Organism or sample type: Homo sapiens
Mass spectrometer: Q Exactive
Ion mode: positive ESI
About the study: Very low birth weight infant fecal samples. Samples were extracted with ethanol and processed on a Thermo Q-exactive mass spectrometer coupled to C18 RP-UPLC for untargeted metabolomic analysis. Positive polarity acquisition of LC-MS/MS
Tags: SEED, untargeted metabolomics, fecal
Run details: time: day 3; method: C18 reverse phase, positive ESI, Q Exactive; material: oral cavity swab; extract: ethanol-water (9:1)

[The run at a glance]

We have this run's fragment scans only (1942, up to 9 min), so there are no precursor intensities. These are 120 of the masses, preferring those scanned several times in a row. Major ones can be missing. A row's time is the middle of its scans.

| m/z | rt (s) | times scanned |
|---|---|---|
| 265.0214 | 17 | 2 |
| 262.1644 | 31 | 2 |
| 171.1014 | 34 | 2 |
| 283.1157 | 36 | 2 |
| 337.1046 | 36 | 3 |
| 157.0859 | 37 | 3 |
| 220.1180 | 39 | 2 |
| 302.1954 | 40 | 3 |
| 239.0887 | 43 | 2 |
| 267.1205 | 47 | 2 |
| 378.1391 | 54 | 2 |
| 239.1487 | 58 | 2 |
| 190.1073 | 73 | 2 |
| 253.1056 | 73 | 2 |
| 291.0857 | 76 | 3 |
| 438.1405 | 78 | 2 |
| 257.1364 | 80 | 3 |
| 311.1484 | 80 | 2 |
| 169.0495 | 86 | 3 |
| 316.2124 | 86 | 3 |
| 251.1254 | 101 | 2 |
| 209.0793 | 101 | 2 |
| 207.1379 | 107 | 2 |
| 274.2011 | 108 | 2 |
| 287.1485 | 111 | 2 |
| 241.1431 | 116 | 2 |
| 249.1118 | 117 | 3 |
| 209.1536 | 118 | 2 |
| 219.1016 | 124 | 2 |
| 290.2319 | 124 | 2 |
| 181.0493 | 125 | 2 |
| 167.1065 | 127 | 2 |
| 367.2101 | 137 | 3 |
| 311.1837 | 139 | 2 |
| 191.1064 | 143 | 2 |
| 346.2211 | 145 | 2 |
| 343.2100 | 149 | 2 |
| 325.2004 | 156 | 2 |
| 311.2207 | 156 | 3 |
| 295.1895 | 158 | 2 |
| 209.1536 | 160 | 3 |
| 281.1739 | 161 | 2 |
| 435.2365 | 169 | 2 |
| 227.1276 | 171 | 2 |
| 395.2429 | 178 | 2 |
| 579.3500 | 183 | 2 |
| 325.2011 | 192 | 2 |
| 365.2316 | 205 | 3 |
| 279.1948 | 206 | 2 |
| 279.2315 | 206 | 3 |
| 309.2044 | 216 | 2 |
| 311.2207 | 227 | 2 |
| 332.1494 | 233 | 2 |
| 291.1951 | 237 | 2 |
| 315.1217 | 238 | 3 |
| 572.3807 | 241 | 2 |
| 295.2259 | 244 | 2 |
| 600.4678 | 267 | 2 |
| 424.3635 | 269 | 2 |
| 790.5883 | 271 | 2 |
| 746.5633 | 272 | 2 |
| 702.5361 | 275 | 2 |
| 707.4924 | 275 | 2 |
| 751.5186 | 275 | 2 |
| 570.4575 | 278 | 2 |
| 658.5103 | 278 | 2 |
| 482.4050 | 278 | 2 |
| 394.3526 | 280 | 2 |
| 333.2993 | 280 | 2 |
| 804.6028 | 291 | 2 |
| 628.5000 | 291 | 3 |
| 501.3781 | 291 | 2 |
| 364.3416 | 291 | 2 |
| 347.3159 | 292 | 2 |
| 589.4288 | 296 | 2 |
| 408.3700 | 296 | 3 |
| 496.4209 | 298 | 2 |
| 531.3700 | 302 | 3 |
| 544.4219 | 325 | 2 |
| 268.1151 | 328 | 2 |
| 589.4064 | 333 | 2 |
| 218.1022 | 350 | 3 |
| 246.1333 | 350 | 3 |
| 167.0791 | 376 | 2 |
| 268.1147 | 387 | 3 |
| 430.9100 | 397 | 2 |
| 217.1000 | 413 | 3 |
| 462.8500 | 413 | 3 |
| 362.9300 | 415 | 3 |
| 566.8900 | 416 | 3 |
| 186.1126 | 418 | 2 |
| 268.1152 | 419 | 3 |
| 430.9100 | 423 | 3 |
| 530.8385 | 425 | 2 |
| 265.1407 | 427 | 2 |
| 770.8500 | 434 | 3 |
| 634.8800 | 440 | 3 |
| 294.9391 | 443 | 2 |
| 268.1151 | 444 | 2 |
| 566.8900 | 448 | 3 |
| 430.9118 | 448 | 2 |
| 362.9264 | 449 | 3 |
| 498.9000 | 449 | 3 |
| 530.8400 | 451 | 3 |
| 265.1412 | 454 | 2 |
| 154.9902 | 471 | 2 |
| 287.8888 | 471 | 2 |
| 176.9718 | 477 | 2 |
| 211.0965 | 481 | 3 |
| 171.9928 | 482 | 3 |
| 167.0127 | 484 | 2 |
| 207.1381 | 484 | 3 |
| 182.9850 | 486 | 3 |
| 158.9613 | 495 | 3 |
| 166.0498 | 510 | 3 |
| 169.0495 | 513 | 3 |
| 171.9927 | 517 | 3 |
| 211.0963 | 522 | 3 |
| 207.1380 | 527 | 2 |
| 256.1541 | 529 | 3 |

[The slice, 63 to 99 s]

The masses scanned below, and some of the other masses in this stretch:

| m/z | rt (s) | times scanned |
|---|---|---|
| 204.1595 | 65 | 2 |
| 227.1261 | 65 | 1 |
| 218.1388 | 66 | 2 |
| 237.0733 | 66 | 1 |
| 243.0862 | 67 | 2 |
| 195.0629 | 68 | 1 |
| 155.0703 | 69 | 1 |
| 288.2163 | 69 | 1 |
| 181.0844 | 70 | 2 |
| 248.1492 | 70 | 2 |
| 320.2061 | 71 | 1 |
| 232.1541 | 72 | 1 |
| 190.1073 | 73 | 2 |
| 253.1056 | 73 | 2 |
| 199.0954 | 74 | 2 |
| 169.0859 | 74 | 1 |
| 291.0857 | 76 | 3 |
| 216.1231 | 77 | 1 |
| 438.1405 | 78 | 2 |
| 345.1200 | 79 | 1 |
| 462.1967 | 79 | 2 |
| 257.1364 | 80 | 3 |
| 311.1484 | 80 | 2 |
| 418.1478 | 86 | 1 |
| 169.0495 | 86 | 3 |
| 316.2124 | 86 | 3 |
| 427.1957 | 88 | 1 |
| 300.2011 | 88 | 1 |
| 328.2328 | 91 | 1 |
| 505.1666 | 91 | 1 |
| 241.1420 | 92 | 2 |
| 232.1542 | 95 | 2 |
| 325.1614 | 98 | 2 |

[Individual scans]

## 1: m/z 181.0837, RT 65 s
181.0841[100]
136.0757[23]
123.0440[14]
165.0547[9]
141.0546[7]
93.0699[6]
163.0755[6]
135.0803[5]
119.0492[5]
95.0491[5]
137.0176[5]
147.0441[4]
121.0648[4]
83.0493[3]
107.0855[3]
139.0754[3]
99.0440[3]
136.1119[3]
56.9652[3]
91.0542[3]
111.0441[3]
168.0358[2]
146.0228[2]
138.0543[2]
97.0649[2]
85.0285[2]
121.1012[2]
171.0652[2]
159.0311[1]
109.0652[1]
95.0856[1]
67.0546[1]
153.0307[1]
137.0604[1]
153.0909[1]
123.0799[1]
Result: Ion formula probably C8H14NaO3+. A better scan would help confirm this.

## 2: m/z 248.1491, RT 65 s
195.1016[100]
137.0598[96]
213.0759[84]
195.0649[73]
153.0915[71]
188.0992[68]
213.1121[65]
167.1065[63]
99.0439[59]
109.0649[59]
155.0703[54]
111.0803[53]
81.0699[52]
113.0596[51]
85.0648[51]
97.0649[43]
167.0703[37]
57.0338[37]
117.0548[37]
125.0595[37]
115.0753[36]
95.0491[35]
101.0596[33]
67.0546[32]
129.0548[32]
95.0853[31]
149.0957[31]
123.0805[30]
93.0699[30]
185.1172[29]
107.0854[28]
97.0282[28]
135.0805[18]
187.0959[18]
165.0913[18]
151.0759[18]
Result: Likely formula C11H18O5 ([M+NH4]+, ion C11H22NO5+).
Fragment ions:
- 57.0338 C3H5O+
- 67.0546 C5H7+
- 81.0699 C6H9+
- 85.0648 C5H9O+
- 93.0699 C7H9+
- 95.0491 C6H7O+
- 95.0853 C7H11+
- 97.0282 C5H5O2+
- 97.0649 C6H9O+
- 99.0439 C5H7O2+
- 101.0596 C5H9O2+
- 107.0854 C8H11+
- 109.0649 C7H9O+
- 111.0803 C7H11O+
- 113.0596 C6H9O2+
- 115.0753 C6H11O2+
- 117.0548 C5H9O3+
- 125.0595 C7H9O2+
- 129.0548 C6H9O3+
- 137.0598 C8H9O2+
- 149.0957 C10H13O+
- 151.0759 C9H11O2+
- 153.0915 C9H13O2+
- 155.0703 C8H11O3+
- 165.0913 C10H13O2+
- 167.0703 C9H11O3+
- 167.1065 C10H15O2+
- 185.1172 C10H17O3+ (loss of CH5NO2)
- 187.0959 C9H15O4+ (loss of C2H7NO)
- 195.1016 C11H15O3+ (loss of 2 H2O + NH3)
- 213.1121 C11H17O4+ (loss of H2O + NH3)

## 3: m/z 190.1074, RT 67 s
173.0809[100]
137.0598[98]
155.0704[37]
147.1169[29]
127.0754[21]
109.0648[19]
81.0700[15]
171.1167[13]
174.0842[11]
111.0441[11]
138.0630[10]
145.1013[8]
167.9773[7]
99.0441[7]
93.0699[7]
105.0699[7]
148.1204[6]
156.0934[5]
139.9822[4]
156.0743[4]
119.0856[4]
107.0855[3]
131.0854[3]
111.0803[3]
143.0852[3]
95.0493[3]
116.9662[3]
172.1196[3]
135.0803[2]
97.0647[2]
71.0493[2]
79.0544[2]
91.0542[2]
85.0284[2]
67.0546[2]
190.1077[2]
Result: Likely formula C8H12O4 ([M+NH4]+, ion C8H16NO4+).
Fragment ions:
- 81.0700 C6H9+
- 93.0699 C7H9+
- 99.0441 C5H7O2+ (loss of C3H9NO2)
- 109.0648 C7H9O+
- 111.0441 C6H7O2+
- 127.0754 C7H11O2+ (loss of CH5NO2)
- 137.0598 C8H9O2+ (loss of 2 H2O + NH3)
- 155.0704 C8H11O3+ (loss of H2O + NH3)
- 173.0809 C8H13O4+ (loss of NH3)
- 190.1077 C8H16NO4+ precursor

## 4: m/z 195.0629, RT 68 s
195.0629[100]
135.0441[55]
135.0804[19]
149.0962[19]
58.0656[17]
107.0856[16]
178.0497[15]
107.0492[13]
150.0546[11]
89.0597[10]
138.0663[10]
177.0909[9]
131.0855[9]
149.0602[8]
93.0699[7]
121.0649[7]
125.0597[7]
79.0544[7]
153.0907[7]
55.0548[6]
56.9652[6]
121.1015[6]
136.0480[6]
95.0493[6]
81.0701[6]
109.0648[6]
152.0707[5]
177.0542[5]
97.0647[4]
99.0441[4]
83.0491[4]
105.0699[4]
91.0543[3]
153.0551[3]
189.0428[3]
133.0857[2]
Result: Ion formula probably C8H12NaO4+. A better scan would help confirm this.
Fragment ions:
- 55.0548 C4H7+
- 79.0544 C6H7+
- 81.0701 C6H9+
- 83.0491 C5H7O+
- 89.0597 C4H9O2+
- 91.0543 C7H7+
- 93.0699 C7H9+
- 95.0493 C6H7O+
- 97.0647 C6H9O+ (loss of C2H3NaO3)
- 99.0441 C5H7O2+ (loss of C3H5NaO2)
- 107.0492 C7H7O+
- 109.0648 C7H9O+ (loss of CH3NaO3)
- 121.0649 C8H9O+
- 125.0597 C7H9O2+ (loss of CH3NaO2)
- 135.0441 C8H7O2+
- 153.0551 C8H9O3+
- 195.0629 C8H12NaO4+ precursor

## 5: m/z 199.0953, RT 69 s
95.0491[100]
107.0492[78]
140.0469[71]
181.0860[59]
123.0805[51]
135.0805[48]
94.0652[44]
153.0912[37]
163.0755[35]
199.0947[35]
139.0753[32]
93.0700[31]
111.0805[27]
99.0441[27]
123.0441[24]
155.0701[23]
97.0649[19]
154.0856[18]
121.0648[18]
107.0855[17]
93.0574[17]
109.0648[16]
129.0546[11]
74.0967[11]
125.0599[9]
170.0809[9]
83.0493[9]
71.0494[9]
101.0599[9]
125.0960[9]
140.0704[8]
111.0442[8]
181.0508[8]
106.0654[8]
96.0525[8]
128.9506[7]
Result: Likely formula C10H14O4 ([M+H]+, ion C10H15O4+). A better scan would help confirm this.
Fragment ions:
- 71.0494 C4H7O+
- 83.0493 C5H7O+
- 93.0700 C7H9+
- 95.0491 C6H7O+
- 97.0649 C6H9O+
- 99.0441 C5H7O2+
- 101.0599 C5H9O2+ (loss of C5H6O2)
- 107.0492 C7H7O+ (loss of C3H8O3)
- 107.0855 C8H11+ (loss of C2H4O4)
- 109.0648 C7H9O+ (loss of C3H6O3)
- 111.0442 C6H7O2+ (loss of C4H8O2)
- 111.0805 C7H11O+ (loss of C3H4O3)
- 121.0648 C8H9O+ (loss of C2H6O3)
- 123.0441 C7H7O2+ (loss of C3H8O2)
- 125.0599 C7H9O2+ (loss of C3H6O2)
- 129.0546 C6H9O3+ (loss of C4H6O)
- 139.0753 C8H11O2+ (loss of C2H4O2)
- 140.0469 C7H8O3+•
- 153.0912 C9H13O2+ (loss of CH2O2)
- 155.0701 C8H11O3+ (loss of C2H4O)
- 163.0755 C10H11O2+ (loss of 2 H2O)
- 181.0860 C10H13O3+ (loss of H2O)
- 199.0947 C10H15O4+ precursor

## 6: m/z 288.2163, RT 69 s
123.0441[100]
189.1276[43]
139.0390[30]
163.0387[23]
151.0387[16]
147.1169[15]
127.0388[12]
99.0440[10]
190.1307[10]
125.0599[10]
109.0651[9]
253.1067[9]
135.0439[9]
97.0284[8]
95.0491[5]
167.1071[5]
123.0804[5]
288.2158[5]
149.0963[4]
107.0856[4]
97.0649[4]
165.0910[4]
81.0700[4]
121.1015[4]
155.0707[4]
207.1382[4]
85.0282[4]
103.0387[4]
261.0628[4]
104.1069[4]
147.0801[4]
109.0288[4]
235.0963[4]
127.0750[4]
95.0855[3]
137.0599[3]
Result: Ion formula probably C15H30NO4+. A better scan would help confirm this.
Fragment ions:
- 81.0700 C6H9+
- 95.0491 C6H7O+
- 97.0284 C5H5O2+
- 97.0649 C6H9O+
- 99.0440 C5H7O2+
- 107.0856 C8H11+
- 109.0651 C7H9O+
- 123.0441 C7H7O2+
- 125.0599 C7H9O2+
- 127.0388 C6H7O3+
- 135.0439 C8H7O2+
- 139.0390 C7H7O3+
- 147.1169 C11H15+
- 149.0963 C10H13O+
- 155.0707 C8H11O3+
- 189.1276 C13H17O+
- 207.1382 C13H19O2+
- 288.2158 C15H30NO4+ precursor

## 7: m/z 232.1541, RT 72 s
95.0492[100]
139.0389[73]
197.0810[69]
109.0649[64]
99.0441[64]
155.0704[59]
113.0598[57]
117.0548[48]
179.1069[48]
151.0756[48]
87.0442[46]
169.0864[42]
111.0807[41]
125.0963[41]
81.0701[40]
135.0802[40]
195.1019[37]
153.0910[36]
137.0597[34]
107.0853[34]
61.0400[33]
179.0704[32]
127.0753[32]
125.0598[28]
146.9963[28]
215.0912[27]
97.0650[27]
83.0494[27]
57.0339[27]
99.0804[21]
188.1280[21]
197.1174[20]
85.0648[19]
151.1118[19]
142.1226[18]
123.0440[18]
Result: Ion formula C11H22NO4+; adduct and structure open.
Fragment ions:
- 57.0339 C3H5O+
- 81.0701 C6H9+
- 83.0494 C5H7O+
- 85.0648 C5H9O+
- 87.0442 C4H7O2+
- 95.0492 C6H7O+
- 97.0650 C6H9O+
- 99.0441 C5H7O2+
- 99.0804 C6H11O+
- 107.0853 C8H11+
- 109.0649 C7H9O+
- 111.0807 C7H11O+
- 113.0598 C6H9O2+
- 117.0548 C5H9O3+
- 123.0440 C7H7O2+
- 125.0598 C7H9O2+
- 127.0753 C7H11O2+
- 137.0597 C8H9O2+
- 151.0756 C9H11O2+
- 151.1118 C10H15O+
- 153.0910 C9H13O2+
- 155.0704 C8H11O3+
- 169.0864 C9H13O3+
- 179.1069 C11H15O2+ (loss of 2 H2O + NH3)
- 188.1280 C9H18NO3+ (loss of C2H4O)
- 197.1174 C11H17O3+ (loss of H2O + NH3)

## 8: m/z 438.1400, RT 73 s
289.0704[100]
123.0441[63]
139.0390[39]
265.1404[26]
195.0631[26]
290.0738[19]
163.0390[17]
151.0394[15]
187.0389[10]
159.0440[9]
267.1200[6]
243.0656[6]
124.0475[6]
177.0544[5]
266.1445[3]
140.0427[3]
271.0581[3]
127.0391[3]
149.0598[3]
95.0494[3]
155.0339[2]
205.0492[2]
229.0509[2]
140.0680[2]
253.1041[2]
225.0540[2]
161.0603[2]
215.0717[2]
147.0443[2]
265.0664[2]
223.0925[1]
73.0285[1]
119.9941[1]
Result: Likely formula C20H20O10 ([M+NH4]+, ion C20H24NO10+).
Fragment ions:
- 123.0441 C7H7O2+
- 139.0390 C7H7O3+
- 151.0394 C8H7O3+
- 159.0440 C10H7O2+
- 163.0390 C9H7O3+
- 177.0544 C10H9O3+
- 187.0389 C11H7O3+
- 243.0656 C14H11O4+
- 289.0704 C15H13O6+

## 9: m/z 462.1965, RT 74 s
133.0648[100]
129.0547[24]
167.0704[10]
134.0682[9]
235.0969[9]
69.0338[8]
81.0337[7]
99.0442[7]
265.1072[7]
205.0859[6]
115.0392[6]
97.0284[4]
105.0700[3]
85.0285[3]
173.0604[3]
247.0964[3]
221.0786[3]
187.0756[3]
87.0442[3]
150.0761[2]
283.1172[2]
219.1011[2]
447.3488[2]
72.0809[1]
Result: Likely formula C20H28O11 ([M+NH4]+, ion C20H32NO11+).
Fragment ions:
- 69.0338 C4H5O+
- 81.0337 C5H5O+
- 99.0442 C5H7O2+
- 115.0392 C5H7O3+
- 129.0547 C6H9O3+
- 133.0648 C9H9O+
- 167.0704 C9H11O3+
- 205.0859 C12H13O3+
- 235.0969 C13H15O4+
- 265.1072 C14H17O5+

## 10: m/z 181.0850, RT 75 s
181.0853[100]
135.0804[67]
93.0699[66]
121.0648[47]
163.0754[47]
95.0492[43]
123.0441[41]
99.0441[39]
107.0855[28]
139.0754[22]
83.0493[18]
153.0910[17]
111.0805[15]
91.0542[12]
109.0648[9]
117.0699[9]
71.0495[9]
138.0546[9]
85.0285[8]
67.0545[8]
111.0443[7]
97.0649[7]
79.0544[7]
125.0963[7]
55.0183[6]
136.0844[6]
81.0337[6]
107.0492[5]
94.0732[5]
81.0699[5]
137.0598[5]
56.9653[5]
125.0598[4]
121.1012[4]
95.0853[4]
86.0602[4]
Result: Comes out with scan 5, and together they fit one molecule, C10H14O4, as [M+H]+ there and [M+H-H2O]+ here. The ion is then C10H13O3+.
Fragment ions:
- 55.0183 C3H3O+
- 67.0545 C5H7+
- 71.0495 C4H7O+
- 79.0544 C6H7+
- 81.0337 C5H5O+
- 81.0699 C6H9+
- 83.0493 C5H7O+ (loss of C5H6O2)
- 85.0285 C4H5O2+ (loss of C6H8O)
- 91.0542 C7H7+ (loss of C3H6O3)
- 93.0699 C7H9+ (loss of C3H4O3)
- 95.0492 C6H7O+ (loss of C4H6O2)
- 95.0853 C7H11+ (loss of C3H2O3)
- 97.0649 C6H9O+ (loss of C4H4O2)
- 99.0441 C5H7O2+ (loss of C5H6O)
- 107.0492 C7H7O+ (loss of C3H6O2)
- 107.0855 C8H11+ (loss of C2H2O3)
- 109.0648 C7H9O+ (loss of C3H4O2)
- 111.0443 C6H7O2+ (loss of C4H6O)
- 111.0805 C7H11O+ (loss of C3H2O2)
- 117.0699 C9H9+ (loss of CH2O2 + H2O)
- 121.0648 C8H9O+ (loss of C2H4O2)
- 123.0441 C7H7O2+ (loss of C3H6O)
- 125.0598 C7H9O2+ (loss of C3H4O)
- 137.0598 C8H9O2+ (loss of C2H4O)
- 139.0754 C8H11O2+ (loss of C2H2O)
- 153.0910 C9H13O2+ (loss of CO)
- 163.0754 C10H11O2+ (loss of H2O)
- 181.0853 C10H13O3+ precursor

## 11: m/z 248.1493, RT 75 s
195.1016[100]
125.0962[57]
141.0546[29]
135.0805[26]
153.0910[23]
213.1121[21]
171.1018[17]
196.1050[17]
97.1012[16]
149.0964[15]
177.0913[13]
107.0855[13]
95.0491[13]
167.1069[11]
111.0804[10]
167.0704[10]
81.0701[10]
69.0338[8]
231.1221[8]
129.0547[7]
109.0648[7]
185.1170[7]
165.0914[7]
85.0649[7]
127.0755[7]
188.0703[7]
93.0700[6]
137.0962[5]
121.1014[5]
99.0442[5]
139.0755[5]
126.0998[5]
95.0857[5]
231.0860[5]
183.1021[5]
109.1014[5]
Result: Likely formula C11H18O5 ([M+NH4]+, ion C11H22NO5+).
Fragment ions:
- 69.0338 C4H5O+
- 81.0701 C6H9+
- 85.0649 C5H9O+
- 93.0700 C7H9+
- 95.0491 C6H7O+
- 95.0857 C7H11+
- 97.1012 C7H13+
- 99.0442 C5H7O2+
- 107.0855 C8H11+
- 109.0648 C7H9O+
- 109.1014 C8H13+
- 111.0804 C7H11O+
- 127.0755 C7H11O2+
- 129.0547 C6H9O3+
- 137.0962 C9H13O+
- 139.0755 C8H11O2+
- 149.0964 C10H13O+
- 153.0910 C9H13O2+
- 165.0914 C10H13O2+
- 167.0704 C9H11O3+
- 167.1069 C10H15O2+
- 171.1018 C9H15O3+ (loss of C2H7NO2)
- 177.0913 C11H13O2+
- 183.1021 C10H15O3+
- 185.1170 C10H17O3+ (loss of CH5NO2)
- 195.1016 C11H15O3+ (loss of 2 H2O + NH3)
- 213.1121 C11H17O4+ (loss of H2O + NH3)
- 231.1221 C11H19O5+ (loss of NH3)

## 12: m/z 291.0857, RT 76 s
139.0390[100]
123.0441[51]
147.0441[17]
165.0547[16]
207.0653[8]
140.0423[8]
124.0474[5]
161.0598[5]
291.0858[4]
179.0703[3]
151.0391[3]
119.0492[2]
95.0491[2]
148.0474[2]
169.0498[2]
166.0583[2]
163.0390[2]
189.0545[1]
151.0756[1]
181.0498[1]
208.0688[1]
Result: epicatechin, C15H14O6, [M+H]+, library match (level 2). SMILES Oc1cc(O)c2c(c1)OC(c1ccc(O)c(O)c1)C(O)C2 Ambiguous: 3`,4,4`,5,7-Pentahydroxyflavan (Oc1cc(O)c2c(c1)OC(c1ccc(O)c(O)c1)CC2O) fits too.
Fragment ions:
- 95.0491 C6H7O+
- 119.0492 C8H7O+
- 123.0441 C7H7O2+
- 139.0390 C7H7O3+
- 147.0441 C9H7O2+
- 151.0391 C8H7O3+
- 161.0598 C10H9O2+
- 163.0390 C9H7O3+
- 165.0547 C9H9O3+
- 169.0498 C8H9O4+
- 179.0703 C10H11O3+
- 181.0498 C9H9O4+
- 189.0545 C11H9O3+
- 207.0653 C11H11O4+ (loss of C4H4O2)
- 291.0858 C15H15O6+ precursor

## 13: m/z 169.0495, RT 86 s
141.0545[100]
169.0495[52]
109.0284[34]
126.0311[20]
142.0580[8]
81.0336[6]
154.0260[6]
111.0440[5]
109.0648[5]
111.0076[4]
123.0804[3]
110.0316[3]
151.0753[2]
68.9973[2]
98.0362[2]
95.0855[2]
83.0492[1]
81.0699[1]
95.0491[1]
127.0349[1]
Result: Likely formula C8H8O4 ([M+H]+, ion C8H9O4+).
Fragment ions:
- 81.0336 C5H5O+ (loss of C3H4O3)
- 109.0284 C6H5O2+ (loss of C2H4O2)
- 111.0076 C5H3O3+ (loss of C3H6O)
- 111.0440 C6H7O2+ (loss of C2H2O2)
- 126.0311 C6H6O3+•
- 141.0545 C7H9O3+ (loss of CO)
- 169.0495 C8H9O4+ precursor

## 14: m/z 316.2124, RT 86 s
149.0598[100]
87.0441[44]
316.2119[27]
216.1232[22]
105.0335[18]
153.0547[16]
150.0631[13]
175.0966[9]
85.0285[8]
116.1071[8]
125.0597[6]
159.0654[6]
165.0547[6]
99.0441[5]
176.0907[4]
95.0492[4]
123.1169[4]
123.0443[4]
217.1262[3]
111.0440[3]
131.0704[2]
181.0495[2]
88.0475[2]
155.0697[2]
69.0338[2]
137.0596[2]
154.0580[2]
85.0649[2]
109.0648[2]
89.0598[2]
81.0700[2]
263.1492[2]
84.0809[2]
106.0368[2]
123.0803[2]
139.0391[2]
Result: Likely formula C16H29NO5 ([M+H]+, ion C16H30NO5+). A better scan would help confirm this.
Possible structures for C16H29NO5 [M+H]+ (probability):
- COC(=O)CCC(=O)OCCN1C(C)(C)CC(O)CC1(C)C: 0.40
- C=C(CC(=O)OC)OOCCN1C(C)(C)CC(O)CC1(C)C: 0.05
- COC(=O)CCC(=O)OCCN1C(C)(C)CCC(O)C1(C)C: 0.03
- something else: 0.52
Fragment ions:
- 85.0285 C4H5O2+
- 87.0441 C4H7O2+
- 99.0441 C5H7O2+
- 105.0335 C7H5O+
- 116.1071 C6H14NO+
- 125.0597 C7H9O2+
- 149.0598 C9H9O2+
- 153.0547 C8H9O3+
- 159.0654 C7H11O4+
- 165.0547 C9H9O3+
- 175.0966 C8H15O4+
- 176.0907 C7H14NO4+
- 216.1232 C10H18NO4+
- 316.2119 C16H30NO5+ precursor

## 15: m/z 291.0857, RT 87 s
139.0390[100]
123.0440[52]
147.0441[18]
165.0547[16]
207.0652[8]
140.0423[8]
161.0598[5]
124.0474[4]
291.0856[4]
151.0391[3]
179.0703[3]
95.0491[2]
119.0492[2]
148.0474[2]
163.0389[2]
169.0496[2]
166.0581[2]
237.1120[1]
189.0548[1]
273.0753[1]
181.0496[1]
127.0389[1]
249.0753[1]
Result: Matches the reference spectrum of epicatechin. Formula C15H14O6, ion [M+H]+, structure Oc1cc(O)c2c(c1)OC(c1ccc(O)c(O)c1)C(O)C2. Could also be 3`,4,4`,5,7-Pentahydroxyflavan (Oc1cc(O)c2c(c1)OC(c1ccc(O)c(O)c1)CC2O).
Fragment ions:
- 95.0491 C6H7O+
- 119.0492 C8H7O+
- 123.0440 C7H7O2+
- 127.0389 C6H7O3+
- 139.0390 C7H7O3+
- 147.0441 C9H7O2+
- 151.0391 C8H7O3+
- 161.0598 C10H9O2+
- 163.0389 C9H7O3+
- 165.0547 C9H9O3+
- 169.0496 C8H9O4+
- 179.0703 C10H11O3+
- 181.0496 C9H9O4+
- 189.0548 C11H9O3+
- 207.0652 C11H11O4+ (loss of C4H4O2)
- 291.0856 C15H15O6+ precursor

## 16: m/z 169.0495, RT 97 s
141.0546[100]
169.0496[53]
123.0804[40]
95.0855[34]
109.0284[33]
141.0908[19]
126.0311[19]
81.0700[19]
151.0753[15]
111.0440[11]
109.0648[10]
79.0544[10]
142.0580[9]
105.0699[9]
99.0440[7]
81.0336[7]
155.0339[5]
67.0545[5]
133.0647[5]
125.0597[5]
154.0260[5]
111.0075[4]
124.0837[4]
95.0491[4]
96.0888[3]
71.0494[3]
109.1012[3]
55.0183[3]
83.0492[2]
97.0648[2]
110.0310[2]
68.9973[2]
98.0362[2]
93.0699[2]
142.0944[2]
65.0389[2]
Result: Likely formula C8H8O4 ([M+H]+, ion C8H9O4+).
Possible structures for C8H8O4 [M+H]+ (probability):
- 2,6-Dimethoxyquinone, COC1=CC(=O)C=C(OC)C1=O: 0.18
- 2,5-Dimethoxy-1,4-benzoquinone, COC1=CC(=O)C(OC)=CC1=O: 0.14
- 4,5-dimethoxycyclohexa-3,5-diene-1,2-dione, COC1=CC(=O)C(=O)C=C1OC: 0.05
- 3,5-dimethoxycyclohexa-3,5-diene-1,2-dione, COC1=CC(=O)C(=O)C(OC)=C1: 0.04
- something else: 0.59
Fragment ions:
- 67.0545 C5H7+
- 79.0544 C6H7+ (loss of C2H2O4)
- 81.0336 C5H5O+ (loss of C3H4O3)
- 81.0700 C6H9+ (loss of C2O4)
- 99.0440 C5H7O2+ (loss of C3H2O2)
- 109.0284 C6H5O2+ (loss of C2H4O2)
- 111.0440 C6H7O2+ (loss of C2H2O2)
- 125.0597 C7H9O2+ (loss of CO2)
- 126.0311 C6H6O3+•
- 141.0546 C7H9O3+ (loss of CO)
- 155.0339 C7H7O4+ (loss of CH2)
- 169.0496 C8H9O4+ precursor

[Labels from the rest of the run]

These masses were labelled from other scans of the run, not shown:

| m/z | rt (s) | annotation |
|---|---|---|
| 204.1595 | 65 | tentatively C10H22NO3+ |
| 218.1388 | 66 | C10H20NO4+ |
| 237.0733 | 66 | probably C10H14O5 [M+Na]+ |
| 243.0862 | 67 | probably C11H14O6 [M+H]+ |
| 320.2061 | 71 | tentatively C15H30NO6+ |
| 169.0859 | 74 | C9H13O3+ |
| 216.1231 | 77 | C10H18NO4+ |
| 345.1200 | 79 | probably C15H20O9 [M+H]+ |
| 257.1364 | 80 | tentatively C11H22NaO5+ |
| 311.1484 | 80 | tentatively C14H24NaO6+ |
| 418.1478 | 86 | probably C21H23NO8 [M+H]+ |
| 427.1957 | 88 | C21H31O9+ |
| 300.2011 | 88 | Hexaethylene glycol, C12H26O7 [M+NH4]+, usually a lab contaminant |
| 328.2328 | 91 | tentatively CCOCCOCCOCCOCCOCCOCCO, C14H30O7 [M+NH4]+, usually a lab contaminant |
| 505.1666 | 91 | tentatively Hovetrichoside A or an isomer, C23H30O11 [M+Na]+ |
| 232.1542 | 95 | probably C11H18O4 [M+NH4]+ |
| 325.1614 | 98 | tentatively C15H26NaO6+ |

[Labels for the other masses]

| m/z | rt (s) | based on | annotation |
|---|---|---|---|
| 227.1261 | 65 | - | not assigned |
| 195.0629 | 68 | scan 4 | tentatively C8H12NaO4+ |
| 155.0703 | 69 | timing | probably [M+H-H2O]+ of the molecule that gives 190.1073 (C8H12O4) |
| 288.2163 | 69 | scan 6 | tentatively C15H30NO4+ |
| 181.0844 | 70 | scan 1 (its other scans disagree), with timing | tentatively C8H14NaO3+, though it may just be [M+H-H2O]+ of the molecule that gives 199.0954 (C10H14O4) |
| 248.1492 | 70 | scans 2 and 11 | probably C11H18O5 [M+NH4]+ |
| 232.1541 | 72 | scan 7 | C11H22NO4+ |
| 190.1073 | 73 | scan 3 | probably C8H12O4 [M+NH4]+ |
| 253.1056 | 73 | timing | probably [M+Na]+ of the molecule that gives 248.1492 (C11H18O5) |
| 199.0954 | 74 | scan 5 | probably C10H14O4 [M+H]+ |
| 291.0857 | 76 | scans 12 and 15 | putatively epicatechin or an isomer, C15H14O6 [M+H]+ |
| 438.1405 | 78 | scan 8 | probably C20H20O10 [M+NH4]+ |
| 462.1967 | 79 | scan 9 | probably C20H28O11 [M+NH4]+ |
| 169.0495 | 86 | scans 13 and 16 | probably C8H8O4 [M+H]+ |
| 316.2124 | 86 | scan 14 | probably C16H29NO5 [M+H]+ |
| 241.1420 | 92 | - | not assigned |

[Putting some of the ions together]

- At 70 s, 2 masses probably come from one molecule, C11H18O5: 248.1492 [M+NH4]+ and 253.1056 [M+Na]+.
- At 73 s, 2 masses probably come from one molecule, C8H12O4: 190.1073 [M+NH4]+ and 155.0703 [M+H-H2O]+.